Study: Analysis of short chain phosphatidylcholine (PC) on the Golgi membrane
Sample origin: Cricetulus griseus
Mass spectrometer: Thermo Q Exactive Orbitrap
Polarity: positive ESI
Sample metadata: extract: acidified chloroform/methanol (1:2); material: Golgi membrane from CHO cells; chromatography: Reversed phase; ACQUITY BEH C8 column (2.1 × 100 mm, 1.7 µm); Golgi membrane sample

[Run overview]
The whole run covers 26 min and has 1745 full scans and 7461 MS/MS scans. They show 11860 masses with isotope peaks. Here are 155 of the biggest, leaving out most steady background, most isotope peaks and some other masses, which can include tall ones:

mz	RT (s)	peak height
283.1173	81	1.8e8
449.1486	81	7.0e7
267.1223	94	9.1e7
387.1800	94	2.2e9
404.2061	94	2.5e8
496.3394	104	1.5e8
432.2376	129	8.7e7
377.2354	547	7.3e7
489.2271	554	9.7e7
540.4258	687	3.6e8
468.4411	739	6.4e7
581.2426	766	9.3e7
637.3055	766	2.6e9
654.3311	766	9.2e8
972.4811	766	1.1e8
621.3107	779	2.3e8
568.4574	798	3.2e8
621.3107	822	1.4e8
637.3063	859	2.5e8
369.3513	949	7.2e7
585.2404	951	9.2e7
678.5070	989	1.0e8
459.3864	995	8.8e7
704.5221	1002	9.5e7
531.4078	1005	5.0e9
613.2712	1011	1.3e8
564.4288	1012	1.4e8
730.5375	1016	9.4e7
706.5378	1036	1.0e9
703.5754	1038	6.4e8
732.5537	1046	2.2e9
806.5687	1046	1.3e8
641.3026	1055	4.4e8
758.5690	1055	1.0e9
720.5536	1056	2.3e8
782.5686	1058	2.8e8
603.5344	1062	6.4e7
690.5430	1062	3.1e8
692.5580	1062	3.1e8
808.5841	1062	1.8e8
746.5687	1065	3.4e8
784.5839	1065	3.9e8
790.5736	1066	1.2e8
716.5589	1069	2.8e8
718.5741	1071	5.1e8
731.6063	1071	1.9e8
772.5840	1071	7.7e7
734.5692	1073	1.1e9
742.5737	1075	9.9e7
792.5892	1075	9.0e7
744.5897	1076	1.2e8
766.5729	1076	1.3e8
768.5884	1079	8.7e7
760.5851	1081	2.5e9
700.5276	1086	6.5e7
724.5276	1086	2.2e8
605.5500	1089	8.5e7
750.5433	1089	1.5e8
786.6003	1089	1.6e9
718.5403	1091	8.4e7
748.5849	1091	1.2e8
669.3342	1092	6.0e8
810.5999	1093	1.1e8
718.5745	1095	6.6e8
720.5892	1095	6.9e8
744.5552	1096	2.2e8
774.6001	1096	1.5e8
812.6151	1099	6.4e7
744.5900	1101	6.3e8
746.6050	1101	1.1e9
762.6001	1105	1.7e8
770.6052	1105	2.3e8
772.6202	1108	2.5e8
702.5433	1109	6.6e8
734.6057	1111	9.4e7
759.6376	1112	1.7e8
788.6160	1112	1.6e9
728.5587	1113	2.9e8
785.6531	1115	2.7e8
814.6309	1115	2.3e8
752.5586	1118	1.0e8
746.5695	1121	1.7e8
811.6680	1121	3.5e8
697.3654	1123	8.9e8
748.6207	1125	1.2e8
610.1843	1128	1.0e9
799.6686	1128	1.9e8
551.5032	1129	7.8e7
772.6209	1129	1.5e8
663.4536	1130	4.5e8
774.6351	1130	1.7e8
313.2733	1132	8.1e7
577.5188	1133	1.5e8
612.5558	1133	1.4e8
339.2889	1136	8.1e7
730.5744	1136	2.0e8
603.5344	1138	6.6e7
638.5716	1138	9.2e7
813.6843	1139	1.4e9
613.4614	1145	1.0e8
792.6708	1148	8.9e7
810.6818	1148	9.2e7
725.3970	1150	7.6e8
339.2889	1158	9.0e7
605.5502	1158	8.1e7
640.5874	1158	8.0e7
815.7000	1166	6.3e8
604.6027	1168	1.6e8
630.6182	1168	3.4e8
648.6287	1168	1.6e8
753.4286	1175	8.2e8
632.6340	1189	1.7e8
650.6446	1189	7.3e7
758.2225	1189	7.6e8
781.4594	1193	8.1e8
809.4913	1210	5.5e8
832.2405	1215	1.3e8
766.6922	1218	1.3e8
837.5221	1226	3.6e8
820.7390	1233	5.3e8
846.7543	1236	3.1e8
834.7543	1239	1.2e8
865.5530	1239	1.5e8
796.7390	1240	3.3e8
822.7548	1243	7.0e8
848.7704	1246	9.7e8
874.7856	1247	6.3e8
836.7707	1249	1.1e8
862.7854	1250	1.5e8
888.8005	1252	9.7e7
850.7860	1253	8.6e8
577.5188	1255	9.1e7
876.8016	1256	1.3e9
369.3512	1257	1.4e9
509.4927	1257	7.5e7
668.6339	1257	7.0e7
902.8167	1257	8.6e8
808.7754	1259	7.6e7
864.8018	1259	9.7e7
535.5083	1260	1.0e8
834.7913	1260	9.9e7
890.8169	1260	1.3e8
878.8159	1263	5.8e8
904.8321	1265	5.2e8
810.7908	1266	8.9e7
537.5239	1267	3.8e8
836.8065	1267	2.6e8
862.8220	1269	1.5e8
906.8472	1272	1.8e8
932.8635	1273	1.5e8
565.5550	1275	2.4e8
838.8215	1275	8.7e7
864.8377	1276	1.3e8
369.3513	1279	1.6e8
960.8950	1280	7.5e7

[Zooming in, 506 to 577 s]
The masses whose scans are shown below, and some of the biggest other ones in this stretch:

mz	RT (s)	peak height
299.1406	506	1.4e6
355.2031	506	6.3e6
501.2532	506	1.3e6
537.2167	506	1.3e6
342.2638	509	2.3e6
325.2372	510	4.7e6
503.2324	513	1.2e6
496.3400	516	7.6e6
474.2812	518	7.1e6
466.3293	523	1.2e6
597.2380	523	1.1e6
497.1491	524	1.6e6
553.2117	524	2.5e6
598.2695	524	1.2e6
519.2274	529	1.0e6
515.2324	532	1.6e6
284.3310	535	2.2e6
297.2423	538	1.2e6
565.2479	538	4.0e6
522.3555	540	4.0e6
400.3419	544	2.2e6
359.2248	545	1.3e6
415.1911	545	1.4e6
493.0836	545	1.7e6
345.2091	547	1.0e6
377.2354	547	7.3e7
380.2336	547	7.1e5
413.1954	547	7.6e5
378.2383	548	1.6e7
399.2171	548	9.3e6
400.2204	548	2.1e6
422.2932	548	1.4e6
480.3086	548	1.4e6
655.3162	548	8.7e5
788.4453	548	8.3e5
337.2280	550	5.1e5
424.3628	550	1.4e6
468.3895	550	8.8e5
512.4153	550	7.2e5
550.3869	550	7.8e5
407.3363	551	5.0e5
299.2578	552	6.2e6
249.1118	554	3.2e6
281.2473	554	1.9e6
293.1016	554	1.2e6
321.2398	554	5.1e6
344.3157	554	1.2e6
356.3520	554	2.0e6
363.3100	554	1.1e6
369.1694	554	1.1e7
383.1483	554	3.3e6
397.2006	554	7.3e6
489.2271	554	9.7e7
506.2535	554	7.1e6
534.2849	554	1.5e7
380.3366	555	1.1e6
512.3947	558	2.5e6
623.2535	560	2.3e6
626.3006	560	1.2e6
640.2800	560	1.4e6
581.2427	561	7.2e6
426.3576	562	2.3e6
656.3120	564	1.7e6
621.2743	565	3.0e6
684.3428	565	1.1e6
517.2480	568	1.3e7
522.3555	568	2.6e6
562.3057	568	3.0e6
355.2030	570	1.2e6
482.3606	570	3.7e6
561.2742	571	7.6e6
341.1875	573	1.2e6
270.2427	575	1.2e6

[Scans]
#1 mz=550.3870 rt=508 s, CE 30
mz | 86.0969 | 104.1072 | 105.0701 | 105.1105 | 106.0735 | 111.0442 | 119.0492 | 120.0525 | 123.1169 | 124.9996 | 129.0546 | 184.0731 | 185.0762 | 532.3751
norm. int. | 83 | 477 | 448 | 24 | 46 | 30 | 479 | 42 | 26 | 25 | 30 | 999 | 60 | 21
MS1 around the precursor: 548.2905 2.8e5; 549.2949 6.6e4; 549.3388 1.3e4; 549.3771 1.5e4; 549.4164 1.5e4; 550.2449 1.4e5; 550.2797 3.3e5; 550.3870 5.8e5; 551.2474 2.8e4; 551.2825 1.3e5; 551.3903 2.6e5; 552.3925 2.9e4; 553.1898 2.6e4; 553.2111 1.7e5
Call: lysophosphatidylcholine; LPC 20:1; C28H56NO7P; [M+H]+.
Peak assignments:
86.0969: C5H12N+
104.1072: C5H14NO+
105.0701: C8H9+
119.0492: C8H7O+
184.0731: C5H15NO4P+

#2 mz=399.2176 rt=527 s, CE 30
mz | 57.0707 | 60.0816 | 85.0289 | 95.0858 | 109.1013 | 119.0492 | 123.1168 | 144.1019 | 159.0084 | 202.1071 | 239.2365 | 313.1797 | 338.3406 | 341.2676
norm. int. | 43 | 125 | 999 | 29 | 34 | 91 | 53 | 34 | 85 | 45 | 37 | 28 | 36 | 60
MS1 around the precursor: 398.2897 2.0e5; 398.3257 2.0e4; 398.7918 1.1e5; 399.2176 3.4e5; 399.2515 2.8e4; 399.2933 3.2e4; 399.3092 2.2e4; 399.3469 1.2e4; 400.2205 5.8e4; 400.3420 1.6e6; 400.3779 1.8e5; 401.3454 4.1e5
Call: Ion C19H36NaO5S+, likely [M+Na]+ of C19H36O5S; structure open. (p = 0.83). Likely class: Carboxylic acids and derivatives. Another ion of the same compound would help confirm this.
Peak assignments:
57.0707: C4H9+
85.0289: C4H5O2+
119.0492: C8H7O+

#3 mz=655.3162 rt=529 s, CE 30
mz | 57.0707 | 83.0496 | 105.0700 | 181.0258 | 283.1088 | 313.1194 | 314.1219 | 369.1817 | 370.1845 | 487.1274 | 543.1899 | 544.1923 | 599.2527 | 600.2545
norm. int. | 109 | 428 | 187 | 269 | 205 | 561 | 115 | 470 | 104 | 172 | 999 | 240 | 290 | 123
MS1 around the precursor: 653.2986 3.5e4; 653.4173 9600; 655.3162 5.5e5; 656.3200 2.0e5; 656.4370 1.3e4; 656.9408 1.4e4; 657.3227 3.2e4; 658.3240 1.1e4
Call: By mass alone: 105.0700 C8H9+, 83.0496 C5H7O+. Formula: undetermined. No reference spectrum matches.

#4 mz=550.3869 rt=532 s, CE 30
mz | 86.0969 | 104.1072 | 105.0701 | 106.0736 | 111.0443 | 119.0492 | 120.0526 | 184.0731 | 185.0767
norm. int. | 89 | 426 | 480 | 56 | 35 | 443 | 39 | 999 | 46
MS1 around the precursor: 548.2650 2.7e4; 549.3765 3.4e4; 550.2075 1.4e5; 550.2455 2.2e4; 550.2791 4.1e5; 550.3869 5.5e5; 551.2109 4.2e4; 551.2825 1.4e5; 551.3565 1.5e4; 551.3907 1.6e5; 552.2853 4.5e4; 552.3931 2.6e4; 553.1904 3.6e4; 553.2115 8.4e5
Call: Likely the lipid LPC 20:1 (C28H56NO7P, [M+H]+). (p = 0.86) The spectrum may be mixed.
Peak assignments:
86.0969: C5H12N+
104.1072: C5H14NO+
105.0701: C8H9+
119.0492: C8H7O+
184.0731: C5H15NO4P+

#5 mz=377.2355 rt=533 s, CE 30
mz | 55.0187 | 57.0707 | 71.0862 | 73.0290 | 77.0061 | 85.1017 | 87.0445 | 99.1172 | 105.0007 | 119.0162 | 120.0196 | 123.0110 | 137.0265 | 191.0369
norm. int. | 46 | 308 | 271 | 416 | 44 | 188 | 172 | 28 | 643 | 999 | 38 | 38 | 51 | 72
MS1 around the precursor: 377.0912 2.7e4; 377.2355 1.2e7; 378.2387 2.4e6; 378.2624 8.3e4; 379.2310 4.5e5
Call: Comes out with scan 2, and together they fit one molecule, C19H36O5S, as [M+Na]+ there and [M+H]+ here. That would make the ion C19H37O5S+.
Peak assignments:
55.0187: C3H3O+
57.0707: C4H9+
71.0862: C5H11+
73.0290: C3H5O2+
77.0061: C2H5OS+
85.1017: C6H13+
87.0445: C4H7O2+
105.0007: C3H5O2S+
119.0162: C4H7O2S+
137.0265: C4H9O3S+
191.0369: C7H11O4S+

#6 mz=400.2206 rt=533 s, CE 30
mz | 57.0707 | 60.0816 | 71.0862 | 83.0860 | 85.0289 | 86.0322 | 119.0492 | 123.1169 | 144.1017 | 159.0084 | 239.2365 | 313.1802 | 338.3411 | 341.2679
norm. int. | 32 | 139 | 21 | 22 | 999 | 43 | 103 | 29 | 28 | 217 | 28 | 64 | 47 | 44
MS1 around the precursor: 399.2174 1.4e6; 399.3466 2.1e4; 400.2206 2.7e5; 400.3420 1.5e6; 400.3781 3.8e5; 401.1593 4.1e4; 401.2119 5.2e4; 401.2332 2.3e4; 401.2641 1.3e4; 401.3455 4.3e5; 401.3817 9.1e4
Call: By mass alone: 85.0289 C4H5O2+. Possible markers: 85.0289 (the acylcarnitine marker). Candidate ion formulas, none certain: C20H31N3NaO4+, score 0.25. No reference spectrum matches. The spectrum may be mixed.

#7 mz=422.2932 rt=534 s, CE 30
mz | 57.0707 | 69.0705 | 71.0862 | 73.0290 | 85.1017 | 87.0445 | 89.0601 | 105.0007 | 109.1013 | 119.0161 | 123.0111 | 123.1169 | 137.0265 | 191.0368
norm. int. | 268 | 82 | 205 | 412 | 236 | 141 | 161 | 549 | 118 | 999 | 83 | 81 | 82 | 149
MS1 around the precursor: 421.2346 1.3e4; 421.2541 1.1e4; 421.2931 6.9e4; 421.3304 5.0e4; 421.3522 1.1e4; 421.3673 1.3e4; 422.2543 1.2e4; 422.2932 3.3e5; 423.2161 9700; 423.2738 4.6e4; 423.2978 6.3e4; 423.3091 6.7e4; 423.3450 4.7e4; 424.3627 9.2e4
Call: Ion C21H44NO5S+, likely [M+NH4]+ of C21H40O5S; structure open. (p = 0.83). Likely class: Carboxylic acids and derivatives.
Peak assignments:
57.0707: C4H9+
69.0705: C5H9+
71.0862: C5H11+
73.0290: C3H5O2+
85.1017: C6H13+
87.0445: C4H7O2+
105.0007: C3H5O2S+
109.1013: C8H13+
119.0161: C4H7O2S+
123.0111: C3H7O3S+
137.0265: C4H9O3S+

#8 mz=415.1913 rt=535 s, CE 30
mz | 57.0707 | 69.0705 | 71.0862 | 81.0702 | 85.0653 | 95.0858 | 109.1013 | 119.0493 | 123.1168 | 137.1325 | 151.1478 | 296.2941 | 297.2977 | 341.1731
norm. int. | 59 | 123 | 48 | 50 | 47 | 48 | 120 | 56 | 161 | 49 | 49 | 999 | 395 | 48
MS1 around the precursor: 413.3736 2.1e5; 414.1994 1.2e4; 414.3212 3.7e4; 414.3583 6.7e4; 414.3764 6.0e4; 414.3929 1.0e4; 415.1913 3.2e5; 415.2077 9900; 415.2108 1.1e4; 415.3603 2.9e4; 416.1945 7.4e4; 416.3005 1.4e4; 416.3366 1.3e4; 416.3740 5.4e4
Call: Comes out with scan 2, and together they fit one molecule, C19H36O5S, as [M+Na]+ there and [M+K]+ here. That would make the ion C19H36KO5S+.

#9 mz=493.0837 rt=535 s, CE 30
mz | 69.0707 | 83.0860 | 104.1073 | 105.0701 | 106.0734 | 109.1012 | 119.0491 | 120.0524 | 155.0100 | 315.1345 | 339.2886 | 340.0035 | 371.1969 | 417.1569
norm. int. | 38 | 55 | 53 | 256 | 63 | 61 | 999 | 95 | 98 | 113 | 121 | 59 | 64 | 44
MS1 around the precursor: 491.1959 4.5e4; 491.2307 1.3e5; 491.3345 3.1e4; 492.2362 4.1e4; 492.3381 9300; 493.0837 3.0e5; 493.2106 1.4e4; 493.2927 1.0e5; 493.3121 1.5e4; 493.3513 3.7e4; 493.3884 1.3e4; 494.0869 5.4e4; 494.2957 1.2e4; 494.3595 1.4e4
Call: By mass alone: 109.1012 C8H13+, 105.0701 C8H9+, 104.1073 C5H14NO+, 83.0860 C6H11+. Formula: undetermined. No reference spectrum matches.

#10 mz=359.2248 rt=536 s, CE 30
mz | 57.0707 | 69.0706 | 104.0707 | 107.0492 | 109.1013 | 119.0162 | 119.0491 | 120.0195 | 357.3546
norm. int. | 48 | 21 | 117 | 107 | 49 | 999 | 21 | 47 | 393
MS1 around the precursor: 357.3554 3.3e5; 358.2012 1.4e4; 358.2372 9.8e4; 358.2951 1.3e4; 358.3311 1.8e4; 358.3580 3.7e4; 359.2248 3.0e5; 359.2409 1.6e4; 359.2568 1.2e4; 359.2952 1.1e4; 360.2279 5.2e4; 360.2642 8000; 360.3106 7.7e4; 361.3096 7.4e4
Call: Tentative composition C19H35O4S+. Another ion of the same compound would help confirm this. (p = 0.87).
Peak assignments:
57.0707: C4H9+
107.0492: C7H7O+
109.1013: C8H13+
119.0162: C4H7O2S+

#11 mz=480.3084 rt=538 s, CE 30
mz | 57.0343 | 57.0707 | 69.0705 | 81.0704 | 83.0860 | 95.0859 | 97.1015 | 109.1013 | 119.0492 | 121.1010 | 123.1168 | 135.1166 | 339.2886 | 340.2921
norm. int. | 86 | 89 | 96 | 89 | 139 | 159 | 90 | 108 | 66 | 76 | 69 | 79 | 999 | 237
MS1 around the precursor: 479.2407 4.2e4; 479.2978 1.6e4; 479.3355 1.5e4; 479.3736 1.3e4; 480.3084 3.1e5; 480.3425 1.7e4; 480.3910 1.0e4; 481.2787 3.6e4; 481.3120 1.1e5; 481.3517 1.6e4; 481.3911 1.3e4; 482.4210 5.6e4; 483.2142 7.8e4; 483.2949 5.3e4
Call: Fragments are those of a lysophosphatidylethanolamine. Mass fits LPE 18:1, C23H46NO7P, as [M+H]+.
Peak assignments:
57.0343: C3H5O+
57.0707: C4H9+
69.0705: C5H9+
81.0704: C6H9+
83.0860: C6H11+
95.0859: C7H11+
97.1015: C7H13+
109.1013: C8H13+
119.0492: C8H7O+
121.1010: C9H13+
135.1166: C10H15+

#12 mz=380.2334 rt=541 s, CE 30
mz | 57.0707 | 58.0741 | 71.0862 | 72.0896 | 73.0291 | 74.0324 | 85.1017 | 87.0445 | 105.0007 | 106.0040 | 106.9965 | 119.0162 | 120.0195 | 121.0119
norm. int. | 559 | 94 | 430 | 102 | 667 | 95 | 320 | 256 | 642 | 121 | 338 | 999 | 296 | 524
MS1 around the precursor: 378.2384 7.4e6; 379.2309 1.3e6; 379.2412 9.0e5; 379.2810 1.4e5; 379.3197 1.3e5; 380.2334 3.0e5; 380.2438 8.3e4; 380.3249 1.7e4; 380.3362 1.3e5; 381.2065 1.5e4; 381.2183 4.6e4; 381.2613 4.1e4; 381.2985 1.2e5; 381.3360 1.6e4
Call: By mass alone: 87.0445 C4H7O2+, 85.1017 C6H13+, 73.0291 C3H5O2+, 71.0862 C5H11+. Formula: undetermined. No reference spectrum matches.

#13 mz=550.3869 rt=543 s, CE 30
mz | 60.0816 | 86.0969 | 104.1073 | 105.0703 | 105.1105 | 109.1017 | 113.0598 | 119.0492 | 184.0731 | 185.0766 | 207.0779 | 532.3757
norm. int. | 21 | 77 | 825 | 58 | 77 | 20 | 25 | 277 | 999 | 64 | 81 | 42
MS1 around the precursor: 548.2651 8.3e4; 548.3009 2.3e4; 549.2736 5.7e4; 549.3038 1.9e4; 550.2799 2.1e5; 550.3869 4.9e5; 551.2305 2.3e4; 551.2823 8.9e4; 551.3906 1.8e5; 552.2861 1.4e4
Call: lysophosphatidylcholine; LPC 20:1; C28H56NO7P; [M+H]+.
Peak assignments:
86.0969: C5H12N+
104.1073: C5H14NO+
105.0703: C8H9+
119.0492: C8H7O+
184.0731: C5H15NO4P+
207.0779: C8H16O4P+
532.3757: C28H55NO6P+ (loss of H2O)

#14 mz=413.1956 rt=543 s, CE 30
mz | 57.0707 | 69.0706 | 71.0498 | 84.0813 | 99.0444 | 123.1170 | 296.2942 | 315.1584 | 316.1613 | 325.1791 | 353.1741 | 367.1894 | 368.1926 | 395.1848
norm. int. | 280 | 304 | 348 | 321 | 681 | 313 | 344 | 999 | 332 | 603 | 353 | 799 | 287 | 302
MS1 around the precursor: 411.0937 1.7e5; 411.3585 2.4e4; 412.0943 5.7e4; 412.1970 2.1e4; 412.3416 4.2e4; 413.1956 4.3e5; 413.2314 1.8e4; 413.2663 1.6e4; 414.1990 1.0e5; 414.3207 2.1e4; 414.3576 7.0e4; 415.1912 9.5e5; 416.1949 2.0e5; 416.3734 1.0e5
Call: Losses from the precursor: H2O to 395.1848. By mass alone: 99.0444 C5H7O2+, 84.0813 C5H10N+, 71.0498 C4H7O+, 69.0706 C5H9+. Possible markers: 84.0813 (lysine or pipecolate immonium). Formula: undetermined. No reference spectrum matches.

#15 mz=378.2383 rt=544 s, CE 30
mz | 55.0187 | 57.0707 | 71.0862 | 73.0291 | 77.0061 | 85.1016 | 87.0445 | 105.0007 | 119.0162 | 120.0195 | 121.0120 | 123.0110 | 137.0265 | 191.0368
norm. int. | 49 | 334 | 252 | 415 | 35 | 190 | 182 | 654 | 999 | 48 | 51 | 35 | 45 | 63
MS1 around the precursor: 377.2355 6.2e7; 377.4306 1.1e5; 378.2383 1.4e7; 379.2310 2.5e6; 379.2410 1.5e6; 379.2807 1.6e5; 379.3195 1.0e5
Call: By mass alone: 87.0445 C4H7O2+, 85.1016 C6H13+, 73.0291 C3H5O2+, 71.0862 C5H11+. Formula: undetermined. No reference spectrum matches.

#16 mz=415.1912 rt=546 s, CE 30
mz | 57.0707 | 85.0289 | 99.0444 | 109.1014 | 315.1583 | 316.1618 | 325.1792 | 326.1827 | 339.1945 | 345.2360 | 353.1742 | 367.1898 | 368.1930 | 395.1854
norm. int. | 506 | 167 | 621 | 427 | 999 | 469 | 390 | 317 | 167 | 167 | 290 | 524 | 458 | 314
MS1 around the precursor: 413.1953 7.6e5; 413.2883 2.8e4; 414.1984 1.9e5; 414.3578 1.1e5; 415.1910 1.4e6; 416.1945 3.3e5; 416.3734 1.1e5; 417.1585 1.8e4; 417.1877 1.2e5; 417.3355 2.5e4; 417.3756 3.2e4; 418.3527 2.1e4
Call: This mass peaks at the same time as that of scan 2, and together they fit one molecule, C19H36O5S, as [M+Na]+ there and [M+K]+ here. Going by this scan only: Losses from the precursor: HF to 395.1854, CH4S to 367.1898. By mass alone: 109.1014 C8H13+, 99.0444 C5H7O2+, 85.0289 C4H5O2+. Formula: undetermined. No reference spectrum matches.

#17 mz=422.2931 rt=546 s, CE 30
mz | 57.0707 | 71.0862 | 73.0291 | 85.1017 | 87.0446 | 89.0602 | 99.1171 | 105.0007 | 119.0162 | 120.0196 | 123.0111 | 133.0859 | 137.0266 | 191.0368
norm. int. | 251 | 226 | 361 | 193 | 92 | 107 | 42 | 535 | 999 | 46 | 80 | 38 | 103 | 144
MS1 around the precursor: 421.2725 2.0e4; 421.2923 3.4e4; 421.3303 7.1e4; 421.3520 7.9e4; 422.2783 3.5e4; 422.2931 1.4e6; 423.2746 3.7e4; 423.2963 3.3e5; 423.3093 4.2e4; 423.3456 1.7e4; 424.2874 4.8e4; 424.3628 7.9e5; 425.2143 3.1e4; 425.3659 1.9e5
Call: Ion C21H44NO5S+, likely [M+NH4]+ of C21H40O5S; structure open. (p = 0.85). Likely class: Carboxylic acids and derivatives.
Peak assignments:
57.0707: C4H9+
71.0862: C5H11+
73.0291: C3H5O2+
85.1017: C6H13+
87.0446: C4H7O2+
99.1171: C7H15+
105.0007: C3H5O2S+
119.0162: C4H7O2S+
123.0111: C3H7O3S+
137.0266: C4H9O3S+

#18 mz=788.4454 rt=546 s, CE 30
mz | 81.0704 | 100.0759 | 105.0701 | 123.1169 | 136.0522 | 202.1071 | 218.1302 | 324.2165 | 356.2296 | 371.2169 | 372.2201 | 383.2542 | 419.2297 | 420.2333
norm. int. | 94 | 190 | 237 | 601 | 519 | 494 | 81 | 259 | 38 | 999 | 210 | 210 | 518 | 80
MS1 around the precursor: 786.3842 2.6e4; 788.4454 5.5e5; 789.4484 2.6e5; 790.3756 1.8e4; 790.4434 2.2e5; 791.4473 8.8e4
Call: By mass alone: 105.0701 C8H9+, 100.0759 C5H10NO+, 81.0704 C6H9+. Formula: undetermined. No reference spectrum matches.

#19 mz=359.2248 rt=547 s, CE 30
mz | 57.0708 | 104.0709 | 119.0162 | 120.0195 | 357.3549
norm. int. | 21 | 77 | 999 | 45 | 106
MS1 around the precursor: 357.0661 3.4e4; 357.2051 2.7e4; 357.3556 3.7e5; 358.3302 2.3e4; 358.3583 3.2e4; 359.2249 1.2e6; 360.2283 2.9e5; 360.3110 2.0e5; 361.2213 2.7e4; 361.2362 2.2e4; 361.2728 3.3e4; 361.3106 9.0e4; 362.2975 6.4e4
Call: By mass alone: 104.0709 C4H10NO2+. Candidate ion formulas, none certain: C19H35O4S+, score 0.43. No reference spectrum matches.

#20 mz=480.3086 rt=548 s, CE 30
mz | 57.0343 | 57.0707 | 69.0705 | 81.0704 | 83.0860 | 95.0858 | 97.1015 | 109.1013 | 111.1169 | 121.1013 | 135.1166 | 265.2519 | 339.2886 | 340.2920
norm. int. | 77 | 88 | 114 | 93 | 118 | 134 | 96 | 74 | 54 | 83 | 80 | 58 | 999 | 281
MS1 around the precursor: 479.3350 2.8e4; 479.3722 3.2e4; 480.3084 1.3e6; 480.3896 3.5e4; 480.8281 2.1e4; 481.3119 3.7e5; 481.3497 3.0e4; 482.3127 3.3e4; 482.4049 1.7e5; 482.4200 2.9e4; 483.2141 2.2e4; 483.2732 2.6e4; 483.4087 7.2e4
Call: Fragments are those of a lysophosphatidylethanolamine. Mass fits LPE 18:1, C23H46NO7P, as [M+H]+. Double-bond position and branching are not determined.
Peak assignments:
57.0343: C3H5O+
57.0707: C4H9+
69.0705: C5H9+
81.0704: C6H9+
83.0860: C6H11+
95.0858: C7H11+
97.1015: C7H13+
109.1013: C8H13+
111.1169: C8H15+
121.1013: C9H13+
135.1166: C10H15+

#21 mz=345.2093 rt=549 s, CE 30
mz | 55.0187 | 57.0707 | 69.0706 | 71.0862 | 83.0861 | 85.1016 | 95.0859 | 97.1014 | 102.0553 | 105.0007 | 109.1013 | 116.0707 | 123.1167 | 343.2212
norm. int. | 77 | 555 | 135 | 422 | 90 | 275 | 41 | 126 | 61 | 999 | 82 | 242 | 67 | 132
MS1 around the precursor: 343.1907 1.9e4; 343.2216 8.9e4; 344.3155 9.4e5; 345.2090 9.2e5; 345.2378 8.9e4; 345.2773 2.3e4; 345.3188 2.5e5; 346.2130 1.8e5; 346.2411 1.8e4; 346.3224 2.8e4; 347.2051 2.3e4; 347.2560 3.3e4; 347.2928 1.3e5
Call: By mass alone: 116.0707 C5H10NO2+, 109.1013 C8H13+, 102.0553 C4H8NO2+, 97.1014 C7H13+, 85.1016 C6H13+, 83.0861 C6H11+, 71.0862 C5H11+, 69.0706 C5H9+. Formula: undetermined. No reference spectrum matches.

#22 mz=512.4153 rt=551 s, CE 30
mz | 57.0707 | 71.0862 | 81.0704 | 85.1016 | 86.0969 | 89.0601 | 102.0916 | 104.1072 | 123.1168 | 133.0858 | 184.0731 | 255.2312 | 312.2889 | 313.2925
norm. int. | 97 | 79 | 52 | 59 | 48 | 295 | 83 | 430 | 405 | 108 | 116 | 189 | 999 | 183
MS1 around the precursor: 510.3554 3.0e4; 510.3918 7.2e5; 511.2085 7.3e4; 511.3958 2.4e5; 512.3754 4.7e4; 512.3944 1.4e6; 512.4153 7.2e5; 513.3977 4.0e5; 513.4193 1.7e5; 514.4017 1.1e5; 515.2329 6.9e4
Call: Tentative composition C26H58NO8+. The spectrum may be mixed.

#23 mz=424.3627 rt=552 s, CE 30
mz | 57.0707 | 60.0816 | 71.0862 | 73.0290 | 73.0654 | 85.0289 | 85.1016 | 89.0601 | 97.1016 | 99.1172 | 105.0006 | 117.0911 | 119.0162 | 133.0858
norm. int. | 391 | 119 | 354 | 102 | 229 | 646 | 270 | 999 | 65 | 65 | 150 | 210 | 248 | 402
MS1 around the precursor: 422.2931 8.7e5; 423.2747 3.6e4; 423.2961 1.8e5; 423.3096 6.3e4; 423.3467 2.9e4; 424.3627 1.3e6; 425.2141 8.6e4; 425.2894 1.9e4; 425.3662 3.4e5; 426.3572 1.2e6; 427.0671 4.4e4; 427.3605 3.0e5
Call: Likely Laureth-5, CCCCCCCCCCCCOCCOCCOCCOCCOCCO or a close isomer (C22H46O6, [M+NH4]+). (p = 0.84). Likely class: Organooxygen compounds.
Ranked candidates for C22H46O6 [M+NH4]+:
Laureth-5, CCCCCCCCCCCCOCCOCCOCCOCCOCCO (0.44)
other (0.56)
Peak assignments:
57.0707: C4H9+
71.0862: C5H11+
73.0290: C3H5O2+
73.0654: C4H9O+
85.0289: C4H5O2+
85.1016: C6H13+
97.1016: C7H13+
99.1172: C7H15+
117.0911: C6H13O2+

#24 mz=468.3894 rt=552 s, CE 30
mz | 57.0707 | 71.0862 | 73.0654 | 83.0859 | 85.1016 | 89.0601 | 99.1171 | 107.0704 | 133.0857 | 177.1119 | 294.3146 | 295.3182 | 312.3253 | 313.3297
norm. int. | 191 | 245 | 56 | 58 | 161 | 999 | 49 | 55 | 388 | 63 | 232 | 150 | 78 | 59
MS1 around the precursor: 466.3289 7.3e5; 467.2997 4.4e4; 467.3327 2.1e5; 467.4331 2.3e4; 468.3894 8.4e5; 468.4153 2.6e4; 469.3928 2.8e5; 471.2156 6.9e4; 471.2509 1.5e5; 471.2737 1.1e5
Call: Tentatively Hexaethylene glycol monododecyl ether, CCCCCCCCCCCCOCCOCCOCCOCCOCCOCCO or a related isomer (C24H50O7, [M+NH4]+). (p = 0.54). Likely class: Organooxygen compounds.
Peak assignments:
57.0707: C4H9+
71.0862: C5H11+
73.0654: C4H9O+
83.0859: C6H11+
85.1016: C6H13+
99.1171: C7H15+
107.0704: C4H11O3+

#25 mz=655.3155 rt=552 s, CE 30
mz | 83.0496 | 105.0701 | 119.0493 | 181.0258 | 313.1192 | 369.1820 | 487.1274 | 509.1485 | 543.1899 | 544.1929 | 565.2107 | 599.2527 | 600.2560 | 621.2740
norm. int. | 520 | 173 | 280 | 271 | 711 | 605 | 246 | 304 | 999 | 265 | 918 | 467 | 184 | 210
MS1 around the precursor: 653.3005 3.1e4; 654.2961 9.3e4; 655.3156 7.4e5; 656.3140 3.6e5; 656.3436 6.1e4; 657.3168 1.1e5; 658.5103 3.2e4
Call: Ion C34H44FN4O8+; neutral C34H43FN4O8, RDBE 15; structure open.
Peak assignments:
83.0496: C5H7O+
105.0701: C8H9+
119.0493: C8H7O+
181.0258: C4H6FN2O5+
487.1274: C22H20FN4O8+
509.1485: C27H24FNO8+•
543.1899: C26H28FN4O8+
565.2107: C31H32FNO8+•
599.2527: C30H36FN4O8+ (loss of C4H8)
621.2740: C33H38FN4O7+

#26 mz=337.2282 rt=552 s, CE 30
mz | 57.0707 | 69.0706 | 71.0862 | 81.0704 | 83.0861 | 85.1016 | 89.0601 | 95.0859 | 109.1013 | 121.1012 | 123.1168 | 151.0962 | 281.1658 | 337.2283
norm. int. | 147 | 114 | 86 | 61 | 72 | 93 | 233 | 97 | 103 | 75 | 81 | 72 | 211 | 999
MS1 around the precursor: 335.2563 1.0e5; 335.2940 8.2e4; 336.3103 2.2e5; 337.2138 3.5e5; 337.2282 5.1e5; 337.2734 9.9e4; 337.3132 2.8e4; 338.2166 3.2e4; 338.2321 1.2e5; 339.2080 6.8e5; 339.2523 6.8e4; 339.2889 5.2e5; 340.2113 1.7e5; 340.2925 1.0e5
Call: Losses from the precursor: C4H8 to 281.1658. By mass alone: 121.1012 C9H13+, 109.1013 C8H13+, 95.0859 C7H11+, 89.0601 C4H9O2+, 85.1016 C6H13+, 83.0861 C6H11+, 81.0704 C6H9+, 71.0862 C5H11+, 69.0706 C5H9+. Possible markers: 89.0601 (polyethylene glycol unit). Formula: undetermined. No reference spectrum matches.

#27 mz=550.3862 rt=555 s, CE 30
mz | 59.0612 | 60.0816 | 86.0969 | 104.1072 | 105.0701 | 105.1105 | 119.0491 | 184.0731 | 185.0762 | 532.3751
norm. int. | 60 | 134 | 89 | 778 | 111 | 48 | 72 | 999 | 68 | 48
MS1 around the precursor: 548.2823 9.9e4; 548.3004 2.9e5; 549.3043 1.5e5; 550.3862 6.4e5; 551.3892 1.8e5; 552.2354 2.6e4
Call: Level 3: LPC 20:1 | C28H56NO7P | [M+H]+.
Peak assignments:
60.0816: C3H10N+
86.0969: C5H12N+
104.1072: C5H14NO+
105.0701: C8H9+
119.0491: C8H7O+
184.0731: C5H15NO4P+

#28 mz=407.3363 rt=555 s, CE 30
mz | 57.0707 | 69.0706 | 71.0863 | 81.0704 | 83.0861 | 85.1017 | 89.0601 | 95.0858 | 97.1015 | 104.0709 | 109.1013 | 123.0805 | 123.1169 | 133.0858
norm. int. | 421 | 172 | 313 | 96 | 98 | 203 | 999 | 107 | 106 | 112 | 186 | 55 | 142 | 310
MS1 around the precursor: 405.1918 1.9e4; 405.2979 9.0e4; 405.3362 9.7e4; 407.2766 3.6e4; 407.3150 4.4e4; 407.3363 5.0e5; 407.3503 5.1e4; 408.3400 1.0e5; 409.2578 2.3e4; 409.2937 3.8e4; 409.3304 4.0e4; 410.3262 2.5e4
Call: Comes out with scan 23, and together they fit one molecule, C22H46O6, as [M+NH4]+ there and [M+H]+ here. Likely Laureth-5, CCCCCCCCCCCCOCCOCCOCCOCCOCCO or a close isomer (C22H46O6, [M+H]+). (p = 0.78). Likely class: Organooxygen compounds.
Peak assignments:
57.0707: C4H9+
69.0706: C5H9+
71.0863: C5H11+
81.0704: C6H9+
83.0861: C6H11+
85.1017: C6H13+
95.0858: C7H11+
97.1015: C7H13+
109.1013: C8H13+
123.0805: C8H11O+

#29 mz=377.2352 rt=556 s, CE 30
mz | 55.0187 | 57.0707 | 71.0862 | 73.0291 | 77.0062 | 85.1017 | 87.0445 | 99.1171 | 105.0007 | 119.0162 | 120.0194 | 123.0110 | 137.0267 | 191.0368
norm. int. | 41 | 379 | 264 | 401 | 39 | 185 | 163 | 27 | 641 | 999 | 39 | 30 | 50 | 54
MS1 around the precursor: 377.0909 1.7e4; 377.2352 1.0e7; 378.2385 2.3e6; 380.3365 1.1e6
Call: This mass peaks at the same time as that of scan 2, and together they fit one molecule, C19H36O5S, as [M+Na]+ there and [M+H]+ here. So this ion is probably C19H37O5S+.
Peak assignments:
55.0187: C3H3O+
57.0707: C4H9+
71.0862: C5H11+
73.0291: C3H5O2+
85.1017: C6H13+
87.0445: C4H7O2+
105.0007: C3H5O2S+
119.0162: C4H7O2S+
137.0267: C4H9O3S+
191.0368: C7H11O4S+

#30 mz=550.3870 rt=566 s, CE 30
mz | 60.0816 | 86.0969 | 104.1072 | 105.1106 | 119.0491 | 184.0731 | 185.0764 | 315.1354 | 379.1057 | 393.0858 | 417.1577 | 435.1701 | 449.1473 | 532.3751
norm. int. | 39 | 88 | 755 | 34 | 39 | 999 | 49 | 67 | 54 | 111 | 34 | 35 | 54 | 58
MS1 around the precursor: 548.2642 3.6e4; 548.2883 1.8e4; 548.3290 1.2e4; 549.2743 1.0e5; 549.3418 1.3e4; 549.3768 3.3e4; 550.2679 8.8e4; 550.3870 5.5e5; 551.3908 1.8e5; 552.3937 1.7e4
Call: lysophosphatidylcholine; LPC 20:1; C28H56NO7P; [M+H]+.
Peak assignments:
86.0969: C5H12N+
104.1072: C5H14NO+
184.0731: C5H15NO4P+

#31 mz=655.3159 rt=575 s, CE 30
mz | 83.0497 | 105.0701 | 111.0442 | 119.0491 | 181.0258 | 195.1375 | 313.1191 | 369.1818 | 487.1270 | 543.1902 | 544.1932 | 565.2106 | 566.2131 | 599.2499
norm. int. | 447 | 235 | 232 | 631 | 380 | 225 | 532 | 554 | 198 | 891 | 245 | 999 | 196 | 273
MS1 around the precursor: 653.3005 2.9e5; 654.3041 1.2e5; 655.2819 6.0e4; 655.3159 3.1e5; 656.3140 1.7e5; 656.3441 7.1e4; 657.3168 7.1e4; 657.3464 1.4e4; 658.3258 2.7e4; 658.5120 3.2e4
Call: By mass alone: 111.0442 C6H7O2+, 105.0701 C8H9+, 83.0497 C5H7O+. Formula: undetermined. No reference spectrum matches.

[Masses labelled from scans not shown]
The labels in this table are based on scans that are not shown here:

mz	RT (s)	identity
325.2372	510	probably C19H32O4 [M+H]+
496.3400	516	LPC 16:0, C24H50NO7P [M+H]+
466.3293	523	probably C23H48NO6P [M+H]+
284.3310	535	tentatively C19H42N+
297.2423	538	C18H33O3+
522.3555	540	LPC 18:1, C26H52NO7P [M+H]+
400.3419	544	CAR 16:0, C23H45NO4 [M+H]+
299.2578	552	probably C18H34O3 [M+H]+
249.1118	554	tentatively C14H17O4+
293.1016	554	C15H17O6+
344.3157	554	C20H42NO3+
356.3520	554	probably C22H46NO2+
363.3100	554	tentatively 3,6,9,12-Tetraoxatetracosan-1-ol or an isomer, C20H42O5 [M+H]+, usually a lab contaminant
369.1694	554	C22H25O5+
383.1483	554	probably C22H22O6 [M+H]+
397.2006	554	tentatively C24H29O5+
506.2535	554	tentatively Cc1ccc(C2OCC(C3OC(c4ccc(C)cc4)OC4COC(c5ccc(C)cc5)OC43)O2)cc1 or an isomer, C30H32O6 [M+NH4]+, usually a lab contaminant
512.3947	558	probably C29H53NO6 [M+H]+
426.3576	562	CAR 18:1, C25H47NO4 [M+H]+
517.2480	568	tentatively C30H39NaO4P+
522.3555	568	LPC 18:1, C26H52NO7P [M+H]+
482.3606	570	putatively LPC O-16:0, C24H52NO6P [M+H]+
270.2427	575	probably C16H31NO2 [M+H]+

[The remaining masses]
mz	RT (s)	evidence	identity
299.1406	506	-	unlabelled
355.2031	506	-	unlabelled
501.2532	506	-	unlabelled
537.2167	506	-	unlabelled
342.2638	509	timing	probably [M+NH4]+ of the molecule that gives 325.2372 (C19H32O4)
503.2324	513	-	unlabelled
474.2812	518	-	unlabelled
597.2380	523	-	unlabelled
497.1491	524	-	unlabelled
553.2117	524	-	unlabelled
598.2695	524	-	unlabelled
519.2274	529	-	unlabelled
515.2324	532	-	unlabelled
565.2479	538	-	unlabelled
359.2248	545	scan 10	tentatively C19H35O4S+
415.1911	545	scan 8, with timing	probably [M+K]+ of the molecule that gives 377.2354 (C19H36O5S)
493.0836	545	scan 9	unlabelled
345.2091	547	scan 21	unlabelled
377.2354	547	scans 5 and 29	probably C19H36O5S [M+H]+
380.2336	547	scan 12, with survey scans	probably an isotope peak of 377.2354
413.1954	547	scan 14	unlabelled
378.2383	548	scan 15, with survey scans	probably an isotope peak of 377.2354
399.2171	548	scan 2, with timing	probably [M+Na]+ of the molecule that gives 377.2354 (C19H36O5S)
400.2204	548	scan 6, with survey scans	probably an isotope peak of 399.2171
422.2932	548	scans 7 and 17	probably C21H40O5S [M+NH4]+
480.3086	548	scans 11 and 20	LPE 18:1, C23H46NO7P [M+H]+
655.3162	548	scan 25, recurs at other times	C34H44FN4O8+ (perhaps background, or a peak's tail)
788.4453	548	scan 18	unlabelled
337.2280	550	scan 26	unlabelled
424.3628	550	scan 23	likely Laureth-5 or an isomer, C22H46O6 [M+NH4]+, usually a lab contaminant
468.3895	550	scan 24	tentatively Hexaethylene glycol monododecyl ether or an isomer, C24H50O7 [M+NH4]+, usually a lab contaminant
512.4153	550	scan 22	tentatively C26H58NO8+ (the spectrum may be mixed)
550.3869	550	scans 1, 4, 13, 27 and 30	LPC 20:1, C28H56NO7P [M+H]+
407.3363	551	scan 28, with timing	probably [M+H]+ of the molecule that gives 424.3628 (likely Laureth-5 or an isomer), usually a lab contaminant
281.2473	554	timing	probably [M+H-H2O]+ of the molecule that gives 299.2578 (C18H34O3)
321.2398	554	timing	probably [M+Na]+ of the molecule that gives 299.2578 (C18H34O3)
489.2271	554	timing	probably [M+H]+ of the molecule that gives 506.2535 (C30H32O6), usually a lab contaminant
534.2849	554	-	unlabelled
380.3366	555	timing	probably [M+NH4]+ of the molecule that gives 363.3100 (tentatively 3,6,9,12-Tetraoxatetracosan-1-ol or an isomer), usually a lab contaminant
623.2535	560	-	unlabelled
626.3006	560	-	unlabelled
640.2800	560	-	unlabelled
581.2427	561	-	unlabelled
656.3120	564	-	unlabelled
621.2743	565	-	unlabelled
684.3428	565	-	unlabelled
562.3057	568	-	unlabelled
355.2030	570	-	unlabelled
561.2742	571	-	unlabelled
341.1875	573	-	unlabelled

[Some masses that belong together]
- At 510 s, 2 masses probably come from one molecule, C19H32O4: 325.2372 [M+H]+ and 342.2638 [M+NH4]+.
- At 547 s, 3 masses probably come from one molecule, C19H36O5S: 377.2354 [M+H]+, 399.2171 [M+Na]+ and 415.1911 [M+K]+.
- At 550 s, 2 masses probably come from one molecule, likely Laureth-5 or an isomer (C22H46O6), usually a lab contaminant: 424.3628 [M+NH4]+ and 407.3363 [M+H]+.
- At 552 s, 3 masses probably come from one molecule, C18H34O3: 299.2578 [M+H]+, 321.2398 [M+Na]+ and 281.2473 [M+H-H2O]+.
- At 554 s, 2 masses probably come from one molecule, tentatively Cc1ccc(C2OCC(C3OC(c4ccc(C)cc4)OC4COC(c5ccc(C)cc5)OC43)O2)cc1 or an isomer (C30H32O6), usually a lab contaminant: 506.2535 [M+NH4]+ and 489.2271 [M+H]+.
- At 554 s, 2 masses probably come from one molecule, tentatively 3,6,9,12-Tetraoxatetracosan-1-ol or an isomer (C20H42O5), usually a lab contaminant: 363.3100 [M+H]+ and 380.3366 [M+NH4]+.